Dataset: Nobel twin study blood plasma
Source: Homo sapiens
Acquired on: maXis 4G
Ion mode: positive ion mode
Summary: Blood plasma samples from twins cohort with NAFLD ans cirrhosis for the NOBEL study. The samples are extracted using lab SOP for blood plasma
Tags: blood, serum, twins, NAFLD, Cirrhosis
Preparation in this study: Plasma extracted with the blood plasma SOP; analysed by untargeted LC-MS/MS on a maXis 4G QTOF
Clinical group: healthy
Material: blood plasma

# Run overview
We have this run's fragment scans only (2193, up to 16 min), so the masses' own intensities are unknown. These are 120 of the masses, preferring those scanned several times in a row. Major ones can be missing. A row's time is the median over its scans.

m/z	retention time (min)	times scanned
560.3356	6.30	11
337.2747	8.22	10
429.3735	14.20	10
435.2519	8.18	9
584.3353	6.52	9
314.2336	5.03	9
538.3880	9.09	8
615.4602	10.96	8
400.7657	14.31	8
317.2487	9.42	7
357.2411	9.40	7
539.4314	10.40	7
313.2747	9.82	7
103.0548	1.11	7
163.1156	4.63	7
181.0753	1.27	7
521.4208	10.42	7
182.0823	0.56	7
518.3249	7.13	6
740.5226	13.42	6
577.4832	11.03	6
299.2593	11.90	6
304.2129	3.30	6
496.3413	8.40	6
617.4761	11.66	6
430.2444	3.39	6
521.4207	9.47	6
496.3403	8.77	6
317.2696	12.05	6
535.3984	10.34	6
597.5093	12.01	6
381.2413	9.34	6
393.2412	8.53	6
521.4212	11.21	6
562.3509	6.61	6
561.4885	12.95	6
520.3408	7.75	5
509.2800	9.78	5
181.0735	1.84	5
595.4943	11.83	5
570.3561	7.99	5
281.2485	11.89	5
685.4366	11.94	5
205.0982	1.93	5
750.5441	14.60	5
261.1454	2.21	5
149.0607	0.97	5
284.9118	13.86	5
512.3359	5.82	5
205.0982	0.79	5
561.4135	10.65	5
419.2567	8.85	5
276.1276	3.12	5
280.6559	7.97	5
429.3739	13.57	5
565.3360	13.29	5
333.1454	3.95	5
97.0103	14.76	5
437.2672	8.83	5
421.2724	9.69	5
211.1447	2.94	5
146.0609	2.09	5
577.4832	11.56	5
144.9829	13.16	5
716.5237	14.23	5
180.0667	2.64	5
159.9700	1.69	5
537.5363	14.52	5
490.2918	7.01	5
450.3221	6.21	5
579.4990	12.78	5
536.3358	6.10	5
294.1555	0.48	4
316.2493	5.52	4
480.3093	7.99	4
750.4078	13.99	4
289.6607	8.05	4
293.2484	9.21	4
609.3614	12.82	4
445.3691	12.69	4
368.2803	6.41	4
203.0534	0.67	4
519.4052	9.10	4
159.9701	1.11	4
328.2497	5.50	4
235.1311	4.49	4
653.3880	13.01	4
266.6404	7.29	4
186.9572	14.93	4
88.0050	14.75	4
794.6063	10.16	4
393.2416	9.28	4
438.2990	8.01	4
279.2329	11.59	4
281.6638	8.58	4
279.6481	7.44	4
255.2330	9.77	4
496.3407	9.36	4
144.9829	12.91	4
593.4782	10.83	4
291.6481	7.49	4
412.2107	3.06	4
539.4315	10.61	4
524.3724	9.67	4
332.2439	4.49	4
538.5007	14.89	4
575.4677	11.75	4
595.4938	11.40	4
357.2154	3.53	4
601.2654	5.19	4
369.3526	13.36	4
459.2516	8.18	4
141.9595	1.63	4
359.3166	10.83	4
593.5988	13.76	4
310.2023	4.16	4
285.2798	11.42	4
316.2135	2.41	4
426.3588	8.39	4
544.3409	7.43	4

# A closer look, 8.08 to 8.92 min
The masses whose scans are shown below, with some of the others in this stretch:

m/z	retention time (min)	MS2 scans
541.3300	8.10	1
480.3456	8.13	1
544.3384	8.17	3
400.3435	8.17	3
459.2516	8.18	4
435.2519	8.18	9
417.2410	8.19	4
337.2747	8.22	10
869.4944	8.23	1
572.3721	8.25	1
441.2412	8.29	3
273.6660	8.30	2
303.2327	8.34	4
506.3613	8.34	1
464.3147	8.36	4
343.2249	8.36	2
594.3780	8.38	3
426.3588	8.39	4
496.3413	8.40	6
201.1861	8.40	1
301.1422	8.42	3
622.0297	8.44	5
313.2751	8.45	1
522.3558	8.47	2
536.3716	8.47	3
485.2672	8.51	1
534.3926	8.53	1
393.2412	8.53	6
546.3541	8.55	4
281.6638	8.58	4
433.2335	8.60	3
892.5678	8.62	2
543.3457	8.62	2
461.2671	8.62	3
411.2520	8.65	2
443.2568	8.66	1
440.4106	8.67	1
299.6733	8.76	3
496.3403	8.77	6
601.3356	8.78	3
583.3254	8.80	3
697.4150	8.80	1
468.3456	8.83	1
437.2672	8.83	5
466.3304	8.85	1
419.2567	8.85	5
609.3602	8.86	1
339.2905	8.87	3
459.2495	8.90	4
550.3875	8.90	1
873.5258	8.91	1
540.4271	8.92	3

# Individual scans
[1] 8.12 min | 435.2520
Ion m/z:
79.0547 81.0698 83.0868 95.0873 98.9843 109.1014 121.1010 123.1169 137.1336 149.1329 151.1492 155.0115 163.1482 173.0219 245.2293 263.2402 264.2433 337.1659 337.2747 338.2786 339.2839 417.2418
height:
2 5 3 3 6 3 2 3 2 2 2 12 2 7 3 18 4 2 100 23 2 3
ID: Tentatively the lipid LPA 18:2 (C21H39O7P, [M+H]+).
Annotated peaks: m/z 337.2747 C21H37O3+ | m/z 173.0219 C3H10O6P+ | m/z 155.0115 C3H8O5P+ | m/z 98.9843 H4O4P+ | m/z 81.0698 C6H9+

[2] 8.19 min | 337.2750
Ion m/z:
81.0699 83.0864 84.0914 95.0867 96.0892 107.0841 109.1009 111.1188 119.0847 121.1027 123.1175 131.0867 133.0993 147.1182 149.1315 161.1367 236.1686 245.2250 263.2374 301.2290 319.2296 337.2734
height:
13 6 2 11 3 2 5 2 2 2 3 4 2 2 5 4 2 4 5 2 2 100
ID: Tentative formulas, best first: C21H37O3+ 0.66. Under C21H37O3+: fragment formulas: 263.2374 C18H31O+, 147.1182 C11H15+, 131.0867 C10H11+, 123.1175 C9H15+, 121.1027 C9H13+, 109.1009 C8H13+, 95.0867 C7H11+, 83.0864 C6H11+, 81.0699 C6H9+.

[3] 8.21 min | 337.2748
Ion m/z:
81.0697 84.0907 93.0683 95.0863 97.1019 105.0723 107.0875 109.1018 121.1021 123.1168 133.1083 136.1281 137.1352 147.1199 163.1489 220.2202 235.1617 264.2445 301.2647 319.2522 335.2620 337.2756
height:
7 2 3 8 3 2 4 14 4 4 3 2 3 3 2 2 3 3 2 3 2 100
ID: The ion is C21H37O3+.

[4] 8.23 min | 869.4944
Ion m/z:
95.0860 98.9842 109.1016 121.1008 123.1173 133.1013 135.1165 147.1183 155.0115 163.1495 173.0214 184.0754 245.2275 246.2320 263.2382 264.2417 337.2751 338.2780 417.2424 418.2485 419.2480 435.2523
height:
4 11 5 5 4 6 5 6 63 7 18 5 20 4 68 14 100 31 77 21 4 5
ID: Comes out with scan 1, and together they fit one molecule, C21H39O7P, as [M+H]+ there and [2M+H]+ here. The ion is then C42H79O14P2+.
Annotated peaks: m/z 435.2523 C21H40O7P+ | m/z 417.2424 C21H38O6P+ | m/z 337.2751 C21H37O3+ | m/z 263.2382 C18H31O+ | m/z 245.2275 C18H29+ | m/z 173.0214 C3H10O6P+ | m/z 163.1495 C12H19+ | m/z 155.0115 C3H8O5P+ | m/z 147.1183 C11H15+ | m/z 133.1013 C10H13+ | m/z 123.1173 C9H15+ | m/z 109.1016 C8H13+ | m/z 98.9842 H4O4P+ | m/z 95.0860 C7H11+

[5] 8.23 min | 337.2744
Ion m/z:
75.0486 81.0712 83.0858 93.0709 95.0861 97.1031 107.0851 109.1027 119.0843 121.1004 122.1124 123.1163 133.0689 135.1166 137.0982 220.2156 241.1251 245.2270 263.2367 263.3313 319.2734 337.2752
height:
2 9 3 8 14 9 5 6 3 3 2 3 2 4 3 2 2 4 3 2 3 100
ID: The ion is C21H37O3+.

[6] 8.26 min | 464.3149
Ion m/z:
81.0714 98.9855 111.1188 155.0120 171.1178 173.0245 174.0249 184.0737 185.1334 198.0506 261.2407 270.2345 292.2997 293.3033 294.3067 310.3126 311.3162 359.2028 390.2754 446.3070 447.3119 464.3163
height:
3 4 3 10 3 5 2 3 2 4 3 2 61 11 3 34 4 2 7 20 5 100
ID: Ion C23H47NO6P+, likely [M+H]+ of C23H46NO6P; structure open.

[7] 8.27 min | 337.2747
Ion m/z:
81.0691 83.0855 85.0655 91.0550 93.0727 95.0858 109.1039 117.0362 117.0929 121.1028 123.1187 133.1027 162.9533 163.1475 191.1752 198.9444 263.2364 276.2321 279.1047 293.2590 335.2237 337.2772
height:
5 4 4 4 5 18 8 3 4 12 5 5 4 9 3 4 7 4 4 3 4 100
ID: The ion is C21H37O3+.

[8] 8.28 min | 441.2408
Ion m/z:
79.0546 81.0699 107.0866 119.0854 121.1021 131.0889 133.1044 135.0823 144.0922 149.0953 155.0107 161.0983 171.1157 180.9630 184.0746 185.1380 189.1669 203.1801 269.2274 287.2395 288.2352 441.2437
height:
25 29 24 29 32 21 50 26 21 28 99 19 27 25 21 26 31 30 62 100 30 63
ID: By mass alone: 121.1021 C9H13+, 119.0854 C9H11+, 107.0866 C8H11+, 81.0699 C6H9+, 79.0546 C6H7+.

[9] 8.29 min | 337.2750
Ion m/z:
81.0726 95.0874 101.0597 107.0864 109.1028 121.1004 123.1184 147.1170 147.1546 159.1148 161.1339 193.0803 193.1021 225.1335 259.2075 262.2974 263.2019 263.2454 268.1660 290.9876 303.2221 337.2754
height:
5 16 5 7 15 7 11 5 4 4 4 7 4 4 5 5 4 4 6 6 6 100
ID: The ion is C21H37O3+.

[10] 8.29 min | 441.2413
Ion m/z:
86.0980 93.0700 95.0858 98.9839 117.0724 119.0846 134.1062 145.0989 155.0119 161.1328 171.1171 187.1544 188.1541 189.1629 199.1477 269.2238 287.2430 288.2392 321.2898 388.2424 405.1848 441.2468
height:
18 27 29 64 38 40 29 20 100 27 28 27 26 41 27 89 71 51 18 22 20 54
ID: By mass alone: 171.1171 C13H15+, 161.1328 C12H17+, 95.0858 C7H11+, 93.0700 C7H9+.

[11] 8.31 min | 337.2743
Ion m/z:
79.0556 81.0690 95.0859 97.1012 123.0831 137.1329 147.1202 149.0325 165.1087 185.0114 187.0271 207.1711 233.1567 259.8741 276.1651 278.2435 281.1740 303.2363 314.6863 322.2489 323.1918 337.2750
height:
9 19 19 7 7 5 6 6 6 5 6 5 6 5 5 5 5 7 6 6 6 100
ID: The ion is C21H37O3+.

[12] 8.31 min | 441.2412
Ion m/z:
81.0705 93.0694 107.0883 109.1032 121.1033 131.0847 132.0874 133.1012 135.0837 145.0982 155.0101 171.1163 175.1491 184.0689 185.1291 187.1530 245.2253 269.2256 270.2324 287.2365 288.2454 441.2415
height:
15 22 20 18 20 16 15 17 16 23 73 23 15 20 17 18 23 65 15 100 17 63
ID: By mass alone: 145.0982 C6H13N2O2+, 133.1012 C10H13+, 81.0705 C6H9+.

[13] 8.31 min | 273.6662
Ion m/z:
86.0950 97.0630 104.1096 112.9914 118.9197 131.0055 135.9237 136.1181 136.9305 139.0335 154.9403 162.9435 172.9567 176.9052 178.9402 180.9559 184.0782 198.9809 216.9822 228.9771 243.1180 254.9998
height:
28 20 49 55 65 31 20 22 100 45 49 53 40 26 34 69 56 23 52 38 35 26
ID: Reads as inorganic or metal-containing ion. This scan alone may not settle the call.

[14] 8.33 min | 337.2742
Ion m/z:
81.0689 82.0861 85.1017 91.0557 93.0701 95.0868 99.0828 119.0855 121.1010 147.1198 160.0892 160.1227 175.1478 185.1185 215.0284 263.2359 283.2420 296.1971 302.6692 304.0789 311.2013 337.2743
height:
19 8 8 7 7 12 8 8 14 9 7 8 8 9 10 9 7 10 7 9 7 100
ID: By mass alone: 121.1010 C9H13+, 119.0855 C9H11+, 95.0868 C7H11+, 93.0701 C7H9+, 85.1017 C6H13+.

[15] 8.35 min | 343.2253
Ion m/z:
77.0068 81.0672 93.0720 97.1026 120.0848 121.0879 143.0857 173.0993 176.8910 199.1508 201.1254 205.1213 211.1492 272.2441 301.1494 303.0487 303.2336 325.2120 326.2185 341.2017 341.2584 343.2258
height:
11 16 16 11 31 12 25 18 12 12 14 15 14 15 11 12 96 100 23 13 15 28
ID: Ion formula probably C20H32NaO3+.

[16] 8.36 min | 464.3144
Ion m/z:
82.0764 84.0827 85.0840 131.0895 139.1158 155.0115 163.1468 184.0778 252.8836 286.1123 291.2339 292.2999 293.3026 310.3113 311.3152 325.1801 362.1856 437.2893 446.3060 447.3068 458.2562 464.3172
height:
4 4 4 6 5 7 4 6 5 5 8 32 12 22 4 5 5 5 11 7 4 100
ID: The ion is C23H47NO6P+.

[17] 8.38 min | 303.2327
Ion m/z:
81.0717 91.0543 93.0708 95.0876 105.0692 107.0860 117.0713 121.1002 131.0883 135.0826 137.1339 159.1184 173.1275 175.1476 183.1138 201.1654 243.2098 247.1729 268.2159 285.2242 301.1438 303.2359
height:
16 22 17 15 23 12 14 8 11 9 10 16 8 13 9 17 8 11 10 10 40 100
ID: Neutral losses: H2O to 285.2242. By mass alone: 159.1184 C12H15+, 137.1339 C10H17+, 117.0713 C9H9+, 107.0860 C8H11+, 93.0708 C7H9+, 91.0543 C7H7+. Possible markers: 91.0543 (benzyl or tropylium).

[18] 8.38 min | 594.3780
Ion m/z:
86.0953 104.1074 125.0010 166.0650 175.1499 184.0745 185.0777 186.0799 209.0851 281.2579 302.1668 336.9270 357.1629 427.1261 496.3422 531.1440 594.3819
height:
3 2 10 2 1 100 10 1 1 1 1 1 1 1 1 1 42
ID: Tentatively the lipid PC 21:1;O (C29H56NO9P, [M+H]+).
Annotated peaks: m/z 594.3819 C29H57NO9P+ precursor | m/z 184.0745 C5H15NO4P+ | m/z 125.0010 C2H6O4P+

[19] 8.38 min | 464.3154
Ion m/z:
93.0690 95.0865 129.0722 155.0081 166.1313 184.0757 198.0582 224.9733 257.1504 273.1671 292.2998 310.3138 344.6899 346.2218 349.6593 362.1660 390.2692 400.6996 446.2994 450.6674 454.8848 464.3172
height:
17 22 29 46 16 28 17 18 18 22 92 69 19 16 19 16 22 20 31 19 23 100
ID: The ion is C23H47NO6P+. This scan alone may not settle the call.

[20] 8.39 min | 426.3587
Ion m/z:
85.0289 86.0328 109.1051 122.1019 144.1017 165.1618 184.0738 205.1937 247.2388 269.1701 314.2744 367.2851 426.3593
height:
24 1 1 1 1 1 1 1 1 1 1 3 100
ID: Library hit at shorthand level: CAR 18:1 | C25H47NO4 | [M+H]+. Compound class: acylcarnitine.
Annotated peaks: m/z 426.3593 C25H48NO4+ precursor | m/z 367.2851 C22H39O4+ | m/z 85.0289 C4H5O2+

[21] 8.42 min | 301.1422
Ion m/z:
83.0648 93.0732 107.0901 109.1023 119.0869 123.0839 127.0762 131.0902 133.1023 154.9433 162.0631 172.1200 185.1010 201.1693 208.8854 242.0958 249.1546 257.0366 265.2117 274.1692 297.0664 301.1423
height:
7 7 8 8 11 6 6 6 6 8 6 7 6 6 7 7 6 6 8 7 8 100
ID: Ion formula probably C16H22NaO4+.

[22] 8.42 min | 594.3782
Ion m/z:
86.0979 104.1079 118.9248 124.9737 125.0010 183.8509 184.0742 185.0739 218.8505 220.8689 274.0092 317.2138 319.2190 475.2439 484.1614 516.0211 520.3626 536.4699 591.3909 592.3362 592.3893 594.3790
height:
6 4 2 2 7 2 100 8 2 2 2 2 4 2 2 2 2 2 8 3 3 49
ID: Tentatively the lipid PC 21:1;O (C29H56NO9P, [M+H]+).
Annotated peaks: m/z 594.3790 C29H57NO9P+ precursor | m/z 184.0742 C5H15NO4P+ | m/z 125.0010 C2H6O4P+ | m/z 86.0979 C5H12N+

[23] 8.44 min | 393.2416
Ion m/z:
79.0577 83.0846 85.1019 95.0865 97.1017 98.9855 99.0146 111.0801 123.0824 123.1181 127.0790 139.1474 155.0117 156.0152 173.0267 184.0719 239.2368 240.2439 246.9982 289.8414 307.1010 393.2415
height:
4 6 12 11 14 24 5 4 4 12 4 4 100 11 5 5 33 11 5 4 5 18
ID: Ion formula probably C19H38O6P+. This scan alone may not settle the call.
Annotated peaks: m/z 393.2415 C19H38O6P+ precursor | m/z 155.0117 C3H8O5P+ | m/z 123.1181 C9H15+ | m/z 111.0801 C7H11O+ | m/z 98.9855 H4O4P+ | m/z 97.1017 C7H13+ | m/z 95.0865 C7H11+ | m/z 85.1019 C6H13+

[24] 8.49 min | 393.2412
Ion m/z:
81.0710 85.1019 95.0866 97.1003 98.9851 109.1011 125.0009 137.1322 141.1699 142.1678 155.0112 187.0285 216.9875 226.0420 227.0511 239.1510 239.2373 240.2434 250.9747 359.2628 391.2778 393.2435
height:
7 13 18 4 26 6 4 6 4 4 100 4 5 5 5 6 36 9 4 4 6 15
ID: Ion formula probably C19H38O6P+.
Annotated peaks: m/z 393.2435 C19H38O6P+ precursor | m/z 239.2373 C16H31O+ | m/z 155.0112 C3H8O5P+ | m/z 109.1011 C8H13+ | m/z 98.9851 H4O4P+ | m/z 95.0866 C7H11+ | m/z 85.1019 C6H13+ | m/z 81.0710 C6H9+
Possible structures for C19H37O6P [M+H]+ (probability): CPA(16:0/0:0), CCCCCCCCCCCCCCCC(=O)OCC1COP(=O)(O)O1, p=0.44 | none of these, p=0.56

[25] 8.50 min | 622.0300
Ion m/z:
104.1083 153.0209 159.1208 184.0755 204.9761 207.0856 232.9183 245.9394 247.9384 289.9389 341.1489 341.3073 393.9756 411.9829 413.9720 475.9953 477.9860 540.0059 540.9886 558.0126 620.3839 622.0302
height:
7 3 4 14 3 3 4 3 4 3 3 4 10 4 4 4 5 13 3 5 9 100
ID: By mass alone: 104.1083 C5H14NO+. Possible markers: 104.1083 (choline).

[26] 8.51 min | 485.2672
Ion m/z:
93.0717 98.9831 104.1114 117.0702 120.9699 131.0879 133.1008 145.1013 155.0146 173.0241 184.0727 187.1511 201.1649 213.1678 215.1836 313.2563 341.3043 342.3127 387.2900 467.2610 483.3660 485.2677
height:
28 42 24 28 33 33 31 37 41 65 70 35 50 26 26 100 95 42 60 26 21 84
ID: Neutral losses: H3PO4 to 387.2900. By mass alone: 145.1013 C11H13+, 117.0702 C9H9+.

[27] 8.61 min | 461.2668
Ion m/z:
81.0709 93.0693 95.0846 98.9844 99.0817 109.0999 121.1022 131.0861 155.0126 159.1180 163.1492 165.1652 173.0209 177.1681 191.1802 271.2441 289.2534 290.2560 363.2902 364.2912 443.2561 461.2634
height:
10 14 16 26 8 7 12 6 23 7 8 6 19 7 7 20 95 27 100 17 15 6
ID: Ion C23H42O7P+, likely [M+H]+ of C23H41O7P; structure open. Likely class: Glycerophospholipids.
Annotated peaks: m/z 443.2561 C23H40O6P+ | m/z 363.2902 C23H39O3+ | m/z 289.2534 C20H33O+ | m/z 271.2441 C20H31+ | m/z 191.1802 C14H23+ | m/z 165.1652 C12H21+ | m/z 163.1492 C12H19+ | m/z 159.1180 C12H15+ | m/z 131.0861 C10H11+ | m/z 121.1022 C9H13+ | m/z 99.0817 C6H11O+ | m/z 98.9844 H4O4P+ | m/z 81.0709 C6H9+

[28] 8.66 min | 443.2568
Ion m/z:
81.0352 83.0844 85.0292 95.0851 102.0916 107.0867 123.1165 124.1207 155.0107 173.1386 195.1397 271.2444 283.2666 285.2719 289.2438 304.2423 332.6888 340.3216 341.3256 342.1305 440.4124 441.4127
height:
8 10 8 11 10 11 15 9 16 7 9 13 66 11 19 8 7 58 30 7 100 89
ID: By mass alone: 107.0867 C8H11+, 85.0292 C4H5O2+.

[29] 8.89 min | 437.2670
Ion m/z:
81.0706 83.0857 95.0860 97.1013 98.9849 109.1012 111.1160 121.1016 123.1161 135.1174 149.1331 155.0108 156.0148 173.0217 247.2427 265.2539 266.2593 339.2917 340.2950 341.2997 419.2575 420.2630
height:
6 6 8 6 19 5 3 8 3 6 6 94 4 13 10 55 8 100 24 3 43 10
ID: Tentative: LPA 18:1 (C21H41O7P, [M+H]+). Class: lysophosphatidic acid.
Annotated peaks: m/z 339.2917 C21H39O3+ | m/z 265.2539 C18H33O+ | m/z 247.2427 C18H31+ | m/z 173.0217 C3H10O6P+ | m/z 155.0108 C3H8O5P+ | m/z 149.1331 C11H17+ | m/z 135.1174 C10H15+ | m/z 121.1016 C9H13+ | m/z 109.1012 C8H13+ | m/z 98.9849 H4O4P+ | m/z 97.1013 C7H13+ | m/z 95.0860 C7H11+ | m/z 83.0857 C6H11+ | m/z 81.0706 C6H9+

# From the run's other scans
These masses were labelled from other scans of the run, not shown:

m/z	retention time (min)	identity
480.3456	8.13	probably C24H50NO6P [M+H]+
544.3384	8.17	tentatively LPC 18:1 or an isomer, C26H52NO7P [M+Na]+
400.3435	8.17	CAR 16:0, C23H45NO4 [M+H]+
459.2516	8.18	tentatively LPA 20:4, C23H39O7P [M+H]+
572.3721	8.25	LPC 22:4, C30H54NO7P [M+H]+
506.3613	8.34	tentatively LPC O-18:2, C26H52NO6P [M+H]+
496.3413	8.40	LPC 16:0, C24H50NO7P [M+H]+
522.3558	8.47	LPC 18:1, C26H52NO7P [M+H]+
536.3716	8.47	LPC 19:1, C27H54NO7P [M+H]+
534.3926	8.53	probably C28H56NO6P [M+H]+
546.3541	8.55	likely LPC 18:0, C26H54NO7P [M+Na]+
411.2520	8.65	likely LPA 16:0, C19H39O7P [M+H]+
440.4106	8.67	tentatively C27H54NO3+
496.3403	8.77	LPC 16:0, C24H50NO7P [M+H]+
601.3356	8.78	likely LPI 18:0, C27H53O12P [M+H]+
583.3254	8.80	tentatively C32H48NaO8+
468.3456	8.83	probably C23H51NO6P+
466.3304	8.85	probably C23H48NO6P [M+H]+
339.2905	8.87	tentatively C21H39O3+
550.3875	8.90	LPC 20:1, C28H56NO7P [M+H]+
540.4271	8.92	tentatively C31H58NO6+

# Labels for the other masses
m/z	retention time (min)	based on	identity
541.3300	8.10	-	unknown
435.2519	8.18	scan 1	tentatively LPA 18:2, C21H39O7P [M+H]+
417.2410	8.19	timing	probably [M+H-H2O]+ of the molecule that gives 435.2519 (tentatively LPA 18:2)
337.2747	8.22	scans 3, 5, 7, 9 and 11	probably C21H37O3+
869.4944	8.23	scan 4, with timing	probably [2M+H]+ of the molecule that gives 435.2519 (tentatively LPA 18:2)
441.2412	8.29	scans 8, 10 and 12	unknown
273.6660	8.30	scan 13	probably an inorganic or metal-containing ion
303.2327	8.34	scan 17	unknown
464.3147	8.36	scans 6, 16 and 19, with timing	probably C23H46NO6P [M+H]+, though it may just be [M+K]+ of the molecule that gives 426.3588 (putatively CAR 18:1)
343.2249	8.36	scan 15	tentatively C20H32NaO3+
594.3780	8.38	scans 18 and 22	tentatively PC 21:1;O, C29H56NO9P [M+H]+
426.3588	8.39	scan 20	putatively CAR 18:1, C25H47NO4 [M+H]+
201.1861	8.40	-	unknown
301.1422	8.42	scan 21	tentatively C16H22NaO4+
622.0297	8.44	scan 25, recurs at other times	unknown (perhaps background, or a peak's tail)
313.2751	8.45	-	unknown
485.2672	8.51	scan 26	unknown
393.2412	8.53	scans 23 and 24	tentatively C19H38O6P+
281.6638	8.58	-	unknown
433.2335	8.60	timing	probably [M+Na]+ of the molecule that gives 411.2520 (likely LPA 16:0)
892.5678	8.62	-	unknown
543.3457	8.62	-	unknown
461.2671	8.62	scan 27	probably C23H41O7P [M+H]+
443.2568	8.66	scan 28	unknown
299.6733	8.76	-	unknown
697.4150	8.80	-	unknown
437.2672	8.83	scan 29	tentatively LPA 18:1 or an isomer, C21H41O7P [M+H]+
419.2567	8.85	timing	probably [M+H-H2O]+ of the molecule that gives 437.2672 (tentatively LPA 18:1 or an isomer)
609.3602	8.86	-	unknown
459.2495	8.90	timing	probably [M+Na]+ of the molecule that gives 437.2672 (tentatively LPA 18:1 or an isomer)
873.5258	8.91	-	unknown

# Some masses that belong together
- At 8.18 min, 3 masses probably come from one molecule, tentatively LPA 18:2 (C21H39O7P): 435.2519 [M+H]+, 417.2410 [M+H-H2O]+ and 869.4944 [2M+H]+.
- At 8.65 min, 2 masses probably come from one molecule, likely LPA 16:0 (C19H39O7P): 411.2520 [M+H]+ and 433.2335 [M+Na]+.
- At 8.83 min, 3 masses probably come from one molecule, tentatively LPA 18:1 or an isomer (C21H41O7P): 437.2672 [M+H]+, 459.2495 [M+Na]+ and 419.2567 [M+H-H2O]+.